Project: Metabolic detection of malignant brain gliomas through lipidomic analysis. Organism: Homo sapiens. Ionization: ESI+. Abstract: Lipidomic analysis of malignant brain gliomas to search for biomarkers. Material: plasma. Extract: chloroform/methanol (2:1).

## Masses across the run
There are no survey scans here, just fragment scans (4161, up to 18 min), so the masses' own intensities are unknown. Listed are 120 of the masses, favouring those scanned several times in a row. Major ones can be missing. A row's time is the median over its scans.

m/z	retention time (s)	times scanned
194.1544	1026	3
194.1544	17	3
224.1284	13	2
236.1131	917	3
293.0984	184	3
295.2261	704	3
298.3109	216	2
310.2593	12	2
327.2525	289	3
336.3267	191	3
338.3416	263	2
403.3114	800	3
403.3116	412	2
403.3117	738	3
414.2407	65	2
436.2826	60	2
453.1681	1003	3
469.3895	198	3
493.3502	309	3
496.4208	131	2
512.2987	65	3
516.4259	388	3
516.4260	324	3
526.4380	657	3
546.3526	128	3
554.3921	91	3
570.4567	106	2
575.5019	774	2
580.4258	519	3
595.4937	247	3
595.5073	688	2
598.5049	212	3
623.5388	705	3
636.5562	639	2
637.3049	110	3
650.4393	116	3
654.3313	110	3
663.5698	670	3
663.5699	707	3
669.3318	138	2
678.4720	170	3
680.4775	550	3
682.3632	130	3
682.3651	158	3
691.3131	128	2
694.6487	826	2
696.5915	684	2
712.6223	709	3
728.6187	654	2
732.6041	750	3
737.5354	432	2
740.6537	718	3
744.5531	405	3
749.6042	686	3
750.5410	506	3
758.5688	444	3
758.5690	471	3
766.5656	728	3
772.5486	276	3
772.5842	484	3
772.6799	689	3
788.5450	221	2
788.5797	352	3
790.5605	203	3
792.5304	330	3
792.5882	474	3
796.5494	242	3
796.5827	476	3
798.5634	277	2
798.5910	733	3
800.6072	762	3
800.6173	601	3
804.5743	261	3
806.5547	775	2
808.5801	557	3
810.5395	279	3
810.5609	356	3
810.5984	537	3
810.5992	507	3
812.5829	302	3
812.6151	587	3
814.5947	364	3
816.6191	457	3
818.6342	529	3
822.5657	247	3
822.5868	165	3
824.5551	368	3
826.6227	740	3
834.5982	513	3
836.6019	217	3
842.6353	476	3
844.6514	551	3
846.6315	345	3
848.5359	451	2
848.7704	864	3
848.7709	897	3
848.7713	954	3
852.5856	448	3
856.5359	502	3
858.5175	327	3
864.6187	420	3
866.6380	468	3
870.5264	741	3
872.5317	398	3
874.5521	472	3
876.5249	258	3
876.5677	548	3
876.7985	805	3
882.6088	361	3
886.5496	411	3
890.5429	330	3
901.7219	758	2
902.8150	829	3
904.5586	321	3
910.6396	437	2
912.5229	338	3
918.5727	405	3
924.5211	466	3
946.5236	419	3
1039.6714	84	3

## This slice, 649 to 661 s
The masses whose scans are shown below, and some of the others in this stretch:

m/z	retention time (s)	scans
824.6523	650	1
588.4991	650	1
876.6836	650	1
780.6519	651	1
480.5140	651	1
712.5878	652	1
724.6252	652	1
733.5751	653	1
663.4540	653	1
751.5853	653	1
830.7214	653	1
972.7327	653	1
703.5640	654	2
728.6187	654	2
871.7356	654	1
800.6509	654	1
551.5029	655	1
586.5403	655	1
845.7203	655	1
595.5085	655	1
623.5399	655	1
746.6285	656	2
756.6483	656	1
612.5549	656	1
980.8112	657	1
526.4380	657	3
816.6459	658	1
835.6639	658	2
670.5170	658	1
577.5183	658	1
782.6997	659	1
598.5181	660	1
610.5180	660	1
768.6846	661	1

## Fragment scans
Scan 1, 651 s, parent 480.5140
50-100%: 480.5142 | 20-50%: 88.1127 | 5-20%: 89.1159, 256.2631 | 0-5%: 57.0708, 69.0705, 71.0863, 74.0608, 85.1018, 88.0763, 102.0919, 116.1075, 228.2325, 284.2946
Tentative composition C32H66NO+. A better scan would help confirm this.
Chance of each structure for C32H65NO [M+H]+:
- CCCCCCCCCCCCCCCCCCCCCCCCCCC(=O)NCCCCC (in silico) (0.06)
- N-hexadecylhexadecanamide, CCCCCCCCCCCCCCCCNC(=O)CCCCCCCCCCCCCCC (0.05)
- N-tetradecyloctadecanamide, CCCCCCCCCCCCCCCCCC(=O)NCCCCCCCCCCCCCC (0.04)
- other (0.85)
Peaks:
- 480.5142 precursor
- 284.2946 C18H38NO+
- 256.2631 C16H34NO+
- 228.2325 C14H30NO+
- 102.0919 C5H12NO+
- 88.1127 C5H14N+
- 88.0763 C4H10NO+
- 85.1018 C6H13+
- 74.0608 C3H8NO+
- 71.0863 C5H11+
- 69.0705 C5H9+
- 57.0708 C4H9+

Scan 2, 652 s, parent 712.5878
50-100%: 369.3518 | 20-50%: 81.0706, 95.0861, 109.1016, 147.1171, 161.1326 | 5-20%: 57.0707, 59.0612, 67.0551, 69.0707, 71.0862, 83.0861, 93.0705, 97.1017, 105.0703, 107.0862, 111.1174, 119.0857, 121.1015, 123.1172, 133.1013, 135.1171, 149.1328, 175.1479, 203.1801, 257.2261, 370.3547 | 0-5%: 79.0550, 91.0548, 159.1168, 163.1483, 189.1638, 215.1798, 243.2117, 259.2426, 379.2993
By mass alone: 149.1328 C11H17+, 147.1171 C11H15+, 135.1171 C10H15+, 133.1013 C10H13+, 123.1172 C9H15+, 121.1015 C9H13+, 119.0857 C9H11+, 111.1174 C8H15+, 109.1016 C8H13+, 107.0862 C8H11+, 105.0703 C8H9+, 97.1017 C7H13+, 95.0861 C7H11+, 93.0705 C7H9+, 83.0861 C6H11+, 81.0706 C6H9+, 71.0862 C5H11+, 69.0707 C5H9+, 67.0551 C5H7+, 59.0612 C2H7N2+, 57.0707 C4H9+.

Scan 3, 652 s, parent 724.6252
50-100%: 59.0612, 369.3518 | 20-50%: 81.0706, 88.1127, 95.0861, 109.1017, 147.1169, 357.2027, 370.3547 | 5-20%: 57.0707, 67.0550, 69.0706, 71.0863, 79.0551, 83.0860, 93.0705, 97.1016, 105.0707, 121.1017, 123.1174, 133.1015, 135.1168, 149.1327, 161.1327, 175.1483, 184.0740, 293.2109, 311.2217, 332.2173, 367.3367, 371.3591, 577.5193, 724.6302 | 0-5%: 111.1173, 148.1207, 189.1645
Tentative composition C47H82NO4+. Class: Steroids and steroid derivatives.
Peaks:
- 724.6302 precursor
- 577.5193 C37H69O4+
- 369.3518 C27H45+
- 367.3367 C27H43+
- 311.2217 C18H31O4+
- 293.2109 C18H29O3+
- 189.1645 C14H21+
- 175.1483 C13H19+
- 161.1327 C12H17+
- 149.1327 C11H17+
- 147.1169 C11H15+
- 135.1168 C10H15+
- 133.1015 C10H13+
- 123.1174 C9H15+
- 121.1017 C9H13+
- 111.1173 C8H15+
- 109.1017 C8H13+
- 105.0707 C8H9+
- 97.1016 C7H13+
- 95.0861 C7H11+
- 93.0705 C7H9+
- 83.0860 C6H11+
- 81.0706 C6H9+
- 79.0551 C6H7+
- 71.0863 C5H11+
- 69.0706 C5H9+
- 67.0550 C5H7+
- 57.0707 C4H9+

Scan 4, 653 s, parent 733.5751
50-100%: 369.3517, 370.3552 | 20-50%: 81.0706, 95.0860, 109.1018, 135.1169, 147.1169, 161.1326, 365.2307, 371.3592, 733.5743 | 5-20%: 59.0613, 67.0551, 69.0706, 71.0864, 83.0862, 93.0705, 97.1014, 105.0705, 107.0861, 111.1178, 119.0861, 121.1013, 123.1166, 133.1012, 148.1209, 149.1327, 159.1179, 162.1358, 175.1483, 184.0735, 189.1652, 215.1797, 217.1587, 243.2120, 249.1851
C46H78NaO5+; most likely C46H78O5 as [M+Na]+. No structure assigned. Another ion of the same compound would help confirm this.
Peaks:
- 733.5743 precursor
- 243.2120 C18H27+
- 215.1797 C16H23+
- 189.1652 C14H21+
- 175.1483 C13H19+
- 161.1326 C12H17+
- 159.1179 C12H15+
- 149.1327 C11H17+
- 147.1169 C11H15+
- 135.1169 C10H15+
- 133.1012 C10H13+
- 123.1166 C9H15+
- 121.1013 C9H13+
- 119.0861 C9H11+
- 111.1178 C8H15+
- 109.1018 C8H13+
- 107.0861 C8H11+
- 105.0705 C8H9+
- 97.1014 C7H13+
- 95.0860 C7H11+
- 93.0705 C7H9+
- 83.0862 C6H11+
- 81.0706 C6H9+
- 71.0864 C5H11+
- 69.0706 C5H9+
- 67.0551 C5H7+

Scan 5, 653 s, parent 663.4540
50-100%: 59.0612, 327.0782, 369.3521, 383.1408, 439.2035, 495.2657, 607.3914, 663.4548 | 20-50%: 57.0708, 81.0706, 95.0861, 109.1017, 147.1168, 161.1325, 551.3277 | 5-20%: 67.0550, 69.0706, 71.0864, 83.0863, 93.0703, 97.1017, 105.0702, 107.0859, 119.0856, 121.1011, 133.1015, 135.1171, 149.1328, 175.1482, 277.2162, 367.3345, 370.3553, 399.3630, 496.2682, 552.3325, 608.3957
C42H64O4P+; most likely C42H63O4P as [M+H]+. No structure assigned.
Peaks:
- 663.4548 precursor
- 607.3914 C38H56O4P+
- 551.3277 C34H48O4P+
- 495.2657 C30H40O4P+
- 439.2035 C26H32O4P+
- 399.3630 C28H47O+
- 383.1408 C22H24O4P+
- 369.3521 C27H45+
- 327.0782 C18H16O4P+
- 175.1482 C13H19+
- 161.1325 C12H17+
- 149.1328 C11H17+
- 147.1168 C11H15+
- 135.1171 C10H15+
- 133.1015 C10H13+
- 121.1011 C9H13+
- 119.0856 C9H11+
- 109.1017 C8H13+
- 107.0859 C8H11+
- 105.0702 C8H9+
- 97.1017 C7H13+
- 95.0861 C7H11+
- 93.0703 C7H9+
- 83.0863 C6H11+
- 81.0706 C6H9+
- 71.0864 C5H11+
- 69.0706 C5H9+
- 67.0550 C5H7+
- 57.0708 C4H9+

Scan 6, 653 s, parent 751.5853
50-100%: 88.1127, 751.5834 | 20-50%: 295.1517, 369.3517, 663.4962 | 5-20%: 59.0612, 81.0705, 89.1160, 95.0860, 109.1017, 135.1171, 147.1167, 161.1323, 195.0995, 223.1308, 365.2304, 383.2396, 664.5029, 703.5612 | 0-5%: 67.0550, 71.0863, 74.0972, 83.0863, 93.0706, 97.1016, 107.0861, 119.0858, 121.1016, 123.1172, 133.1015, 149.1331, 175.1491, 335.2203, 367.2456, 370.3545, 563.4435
By mass alone: 149.1331 C11H17+, 135.1171 C10H15+, 133.1015 C10H13+, 123.1172 C9H15+, 121.1016 C9H13+, 119.0858 C9H11+, 109.1017 C8H13+, 107.0861 C8H11+, 97.1016 C7H13+, 95.0860 C7H11+, 93.0706 C7H9+, 88.1127 C5H14N+, 83.0863 C6H11+, 81.0705 C6H9+, 74.0972 C4H12N+, 71.0863 C5H11+, 67.0550 C5H7+, 59.0612 C2H7N2+.

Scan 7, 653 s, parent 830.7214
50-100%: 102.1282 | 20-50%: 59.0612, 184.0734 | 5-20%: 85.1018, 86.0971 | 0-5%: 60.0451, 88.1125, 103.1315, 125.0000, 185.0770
By mass alone: 102.1282 C6H16N+, 86.0971 C5H12N+, 85.1018 C6H13+, 59.0612 C2H7N2+.

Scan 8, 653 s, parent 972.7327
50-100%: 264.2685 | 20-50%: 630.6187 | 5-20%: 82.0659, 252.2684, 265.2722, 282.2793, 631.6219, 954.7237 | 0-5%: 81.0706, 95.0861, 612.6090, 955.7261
C54H102NO13+; most likely C54H101NO13 as [M+H]+. No structure assigned. Class: Sphingolipids.
Peaks:
- 954.7237 C54H100NO12+
- 630.6187 C42H80NO2+
- 612.6090 C42H78NO+
- 282.2793 C18H36NO+
- 264.2685 C18H34N+
- 252.2684 C17H34N+
- 82.0659 C5H8N+

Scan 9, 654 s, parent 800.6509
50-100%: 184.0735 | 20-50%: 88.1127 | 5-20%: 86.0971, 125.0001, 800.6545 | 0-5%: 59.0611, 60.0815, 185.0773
Level 3: PC O-38:2 | C46H90NO7P | [M+H]+.
Peaks:
- 800.6545 precursor
- 125.0001 C2H6O4P+
- 88.1127 C5H14N+
- 86.0971 C5H12N+
- 60.0815 C3H10N+

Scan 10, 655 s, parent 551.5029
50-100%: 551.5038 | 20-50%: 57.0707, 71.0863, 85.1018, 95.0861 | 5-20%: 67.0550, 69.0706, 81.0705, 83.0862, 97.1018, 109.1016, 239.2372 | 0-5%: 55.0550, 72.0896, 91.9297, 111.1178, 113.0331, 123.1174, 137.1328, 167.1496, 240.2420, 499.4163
The ion is C35H67O4+. Class: Glycerolipids.
Peaks:
- 551.5038 precursor
- 239.2372 C16H31O+
- 123.1174 C9H15+
- 109.1016 C8H13+
- 97.1018 C7H13+
- 95.0861 C7H11+
- 85.1018 C6H13+
- 83.0862 C6H11+
- 81.0705 C6H9+
- 71.0863 C5H11+
- 69.0706 C5H9+
- 67.0550 C5H7+
- 57.0707 C4H9+
- 55.0550 C4H7+

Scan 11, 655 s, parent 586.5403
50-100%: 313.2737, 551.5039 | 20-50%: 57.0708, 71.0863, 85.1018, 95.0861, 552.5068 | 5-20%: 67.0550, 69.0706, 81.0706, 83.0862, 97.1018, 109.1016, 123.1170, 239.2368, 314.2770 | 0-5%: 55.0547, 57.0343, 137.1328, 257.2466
The fragments point to diacylglycerol: DG 16:0_16:0, C35H68O5, [M+NH4]+. The spectrum gives chain length, not branching or attachment site.
Peaks:
- 551.5039 C35H67O4+
- 313.2737 C19H37O3+
- 239.2368 C16H31O+
- 123.1170 C9H15+
- 109.1016 C8H13+
- 97.1018 C7H13+
- 95.0861 C7H11+
- 85.1018 C6H13+
- 83.0862 C6H11+
- 81.0706 C6H9+
- 71.0863 C5H11+
- 69.0706 C5H9+
- 67.0550 C5H7+
- 57.0708 C4H9+
- 57.0343 C3H5O+

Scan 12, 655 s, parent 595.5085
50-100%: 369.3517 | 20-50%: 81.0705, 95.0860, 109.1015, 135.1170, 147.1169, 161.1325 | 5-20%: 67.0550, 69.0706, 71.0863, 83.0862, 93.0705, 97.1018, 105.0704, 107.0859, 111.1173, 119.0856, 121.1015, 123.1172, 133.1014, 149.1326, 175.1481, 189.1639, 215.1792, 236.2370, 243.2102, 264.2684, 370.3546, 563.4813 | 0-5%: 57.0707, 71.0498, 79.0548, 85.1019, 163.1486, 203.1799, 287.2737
Candidate ion formulas, none certain: C40H67O3+ 0.64. The first would be C40H66O3 as [M+H]+. If C40H67O3+: assigned product ions: 563.4813 C39H63O2+, 369.3517 C27H45+, 287.2737 C21H35+, 243.2102 C18H27+, 215.1792 C16H23+, 203.1799 C15H23+, 189.1639 C14H21+, 175.1481 C13H19+, 163.1486 C12H19+, 161.1325 C12H17+, 149.1326 C11H17+, 147.1169 C11H15+, 135.1170 C10H15+, 133.1014 C10H13+, 123.1172 C9H15+, 121.1015 C9H13+, 119.0856 C9H11+, 111.1173 C8H15+, 109.1015 C8H13+, 107.0859 C8H11+, 105.0704 C8H9+, 97.1018 C7H13+, 95.0860 C7H11+, 93.0705 C7H9+, 85.1019 C6H13+, 83.0862 C6H11+, 81.0705 C6H9+, 71.0863 C5H11+, 71.0498 C4H7O+, 69.0706 C5H9+, 67.0550 C5H7+, 57.0707 C4H9+.

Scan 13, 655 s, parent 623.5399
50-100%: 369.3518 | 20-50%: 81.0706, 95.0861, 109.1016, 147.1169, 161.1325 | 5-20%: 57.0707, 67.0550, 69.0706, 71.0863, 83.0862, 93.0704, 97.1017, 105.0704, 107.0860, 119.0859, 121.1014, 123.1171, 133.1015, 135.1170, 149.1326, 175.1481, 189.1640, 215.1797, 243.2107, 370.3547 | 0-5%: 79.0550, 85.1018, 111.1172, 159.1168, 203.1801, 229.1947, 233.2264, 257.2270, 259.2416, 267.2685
A weak lead: CE 15:2;O, C42H70O3, [M+H]+.
Peaks:
- 369.3518 C27H45+
- 259.2416 C19H31+
- 243.2107 C18H27+
- 215.1797 C16H23+
- 203.1801 C15H23+
- 189.1640 C14H21+
- 175.1481 C13H19+
- 161.1325 C12H17+
- 149.1326 C11H17+
- 147.1169 C11H15+
- 135.1170 C10H15+
- 133.1015 C10H13+
- 123.1171 C9H15+
- 121.1014 C9H13+
- 119.0859 C9H11+
- 111.1172 C8H15+
- 109.1016 C8H13+
- 107.0860 C8H11+
- 105.0704 C8H9+
- 97.1017 C7H13+
- 95.0861 C7H11+
- 93.0704 C7H9+
- 85.1018 C6H13+
- 83.0862 C6H11+
- 81.0706 C6H9+
- 71.0863 C5H11+
- 69.0706 C5H9+
- 67.0550 C5H7+
- 57.0707 C4H9+

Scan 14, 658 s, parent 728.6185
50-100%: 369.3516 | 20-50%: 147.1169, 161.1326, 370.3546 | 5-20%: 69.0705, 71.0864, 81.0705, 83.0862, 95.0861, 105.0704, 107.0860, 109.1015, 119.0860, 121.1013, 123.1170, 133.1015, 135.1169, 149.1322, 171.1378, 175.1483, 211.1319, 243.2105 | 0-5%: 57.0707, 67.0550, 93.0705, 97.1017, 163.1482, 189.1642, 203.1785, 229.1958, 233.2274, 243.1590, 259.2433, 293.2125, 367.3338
Appears at about the same time as scan 4, and together they fit one molecule, C46H78O5, as [M+Na]+ there and [M+NH4]+ here. That would make the ion C46H82NO5+.
Peaks:
- 369.3516 C27H45+
- 293.2125 C18H29O3+
- 243.2105 C18H27+
- 189.1642 C14H21+
- 175.1483 C13H19+
- 171.1378 C10H19O2+
- 161.1326 C12H17+
- 149.1322 C11H17+
- 147.1169 C11H15+
- 135.1169 C10H15+
- 133.1015 C10H13+
- 123.1170 C9H15+
- 121.1013 C9H13+
- 119.0860 C9H11+
- 109.1015 C8H13+
- 107.0860 C8H11+
- 105.0704 C8H9+
- 97.1017 C7H13+
- 95.0861 C7H11+
- 93.0705 C7H9+
- 83.0862 C6H11+
- 81.0705 C6H9+
- 71.0864 C5H11+
- 69.0705 C5H9+
- 57.0707 C4H9+

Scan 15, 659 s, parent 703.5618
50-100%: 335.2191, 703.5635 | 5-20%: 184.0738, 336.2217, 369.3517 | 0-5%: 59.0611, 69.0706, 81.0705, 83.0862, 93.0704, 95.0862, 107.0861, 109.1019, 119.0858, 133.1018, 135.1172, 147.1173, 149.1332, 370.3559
C45H76NaO4+; most likely C45H76O4 as [M+Na]+. No structure assigned. Class: Steroids and steroid derivatives. A better scan would help confirm this.
Peaks:
- 703.5635 precursor
- 335.2191 C18H32NaO4+
- 109.1019 C8H13+
- 95.0862 C7H11+
- 81.0705 C6H9+

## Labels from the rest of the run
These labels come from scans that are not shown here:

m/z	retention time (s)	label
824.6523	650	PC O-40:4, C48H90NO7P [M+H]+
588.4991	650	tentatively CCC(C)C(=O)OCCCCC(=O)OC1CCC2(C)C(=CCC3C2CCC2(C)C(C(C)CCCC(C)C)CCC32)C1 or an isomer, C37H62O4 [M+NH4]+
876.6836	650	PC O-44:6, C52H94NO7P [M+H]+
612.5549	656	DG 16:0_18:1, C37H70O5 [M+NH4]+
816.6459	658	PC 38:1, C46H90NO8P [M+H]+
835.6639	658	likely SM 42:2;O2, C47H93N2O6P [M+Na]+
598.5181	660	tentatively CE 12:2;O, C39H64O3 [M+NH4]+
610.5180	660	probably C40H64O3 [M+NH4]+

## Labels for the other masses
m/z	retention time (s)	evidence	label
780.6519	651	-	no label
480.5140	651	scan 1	tentatively C32H66NO+
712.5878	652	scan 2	no label
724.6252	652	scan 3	tentatively C47H82NO4+
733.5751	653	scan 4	probably C46H78O5 [M+Na]+
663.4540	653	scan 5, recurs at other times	probably C42H63O4P [M+H]+ (perhaps background, or a peak's tail)
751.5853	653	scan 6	no label
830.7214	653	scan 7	no label
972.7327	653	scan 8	probably C54H101NO13 [M+H]+
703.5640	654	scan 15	probably C45H76O4 [M+Na]+
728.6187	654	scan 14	probably C46H78O5 [M+NH4]+
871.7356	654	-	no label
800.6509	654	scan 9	PC O-38:2, C46H90NO7P [M+H]+
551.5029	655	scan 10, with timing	probably [M+H-H2O]+ of the molecule that gives 586.5403 (DG 16:0_16:0)
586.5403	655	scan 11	DG 16:0_16:0, C35H68O5 [M+NH4]+
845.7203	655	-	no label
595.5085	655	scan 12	no label
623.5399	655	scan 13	tentatively CE 15:2;O, C42H70O3 [M+H]+
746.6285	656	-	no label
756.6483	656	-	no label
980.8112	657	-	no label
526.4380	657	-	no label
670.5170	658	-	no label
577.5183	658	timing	probably [M+H-H2O]+ of the molecule that gives 612.5549 (DG 16:0_18:1)
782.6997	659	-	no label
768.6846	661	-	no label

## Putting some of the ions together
- At 655 s, 2 masses probably come from one molecule, DG 16:0_16:0 (C35H68O5): 586.5403 [M+NH4]+ and 551.5029 [M+H-H2O]+.
- At 656 s, 2 masses probably come from one molecule, DG 16:0_18:1 (C37H70O5): 612.5549 [M+NH4]+ and 577.5183 [M+H-H2O]+.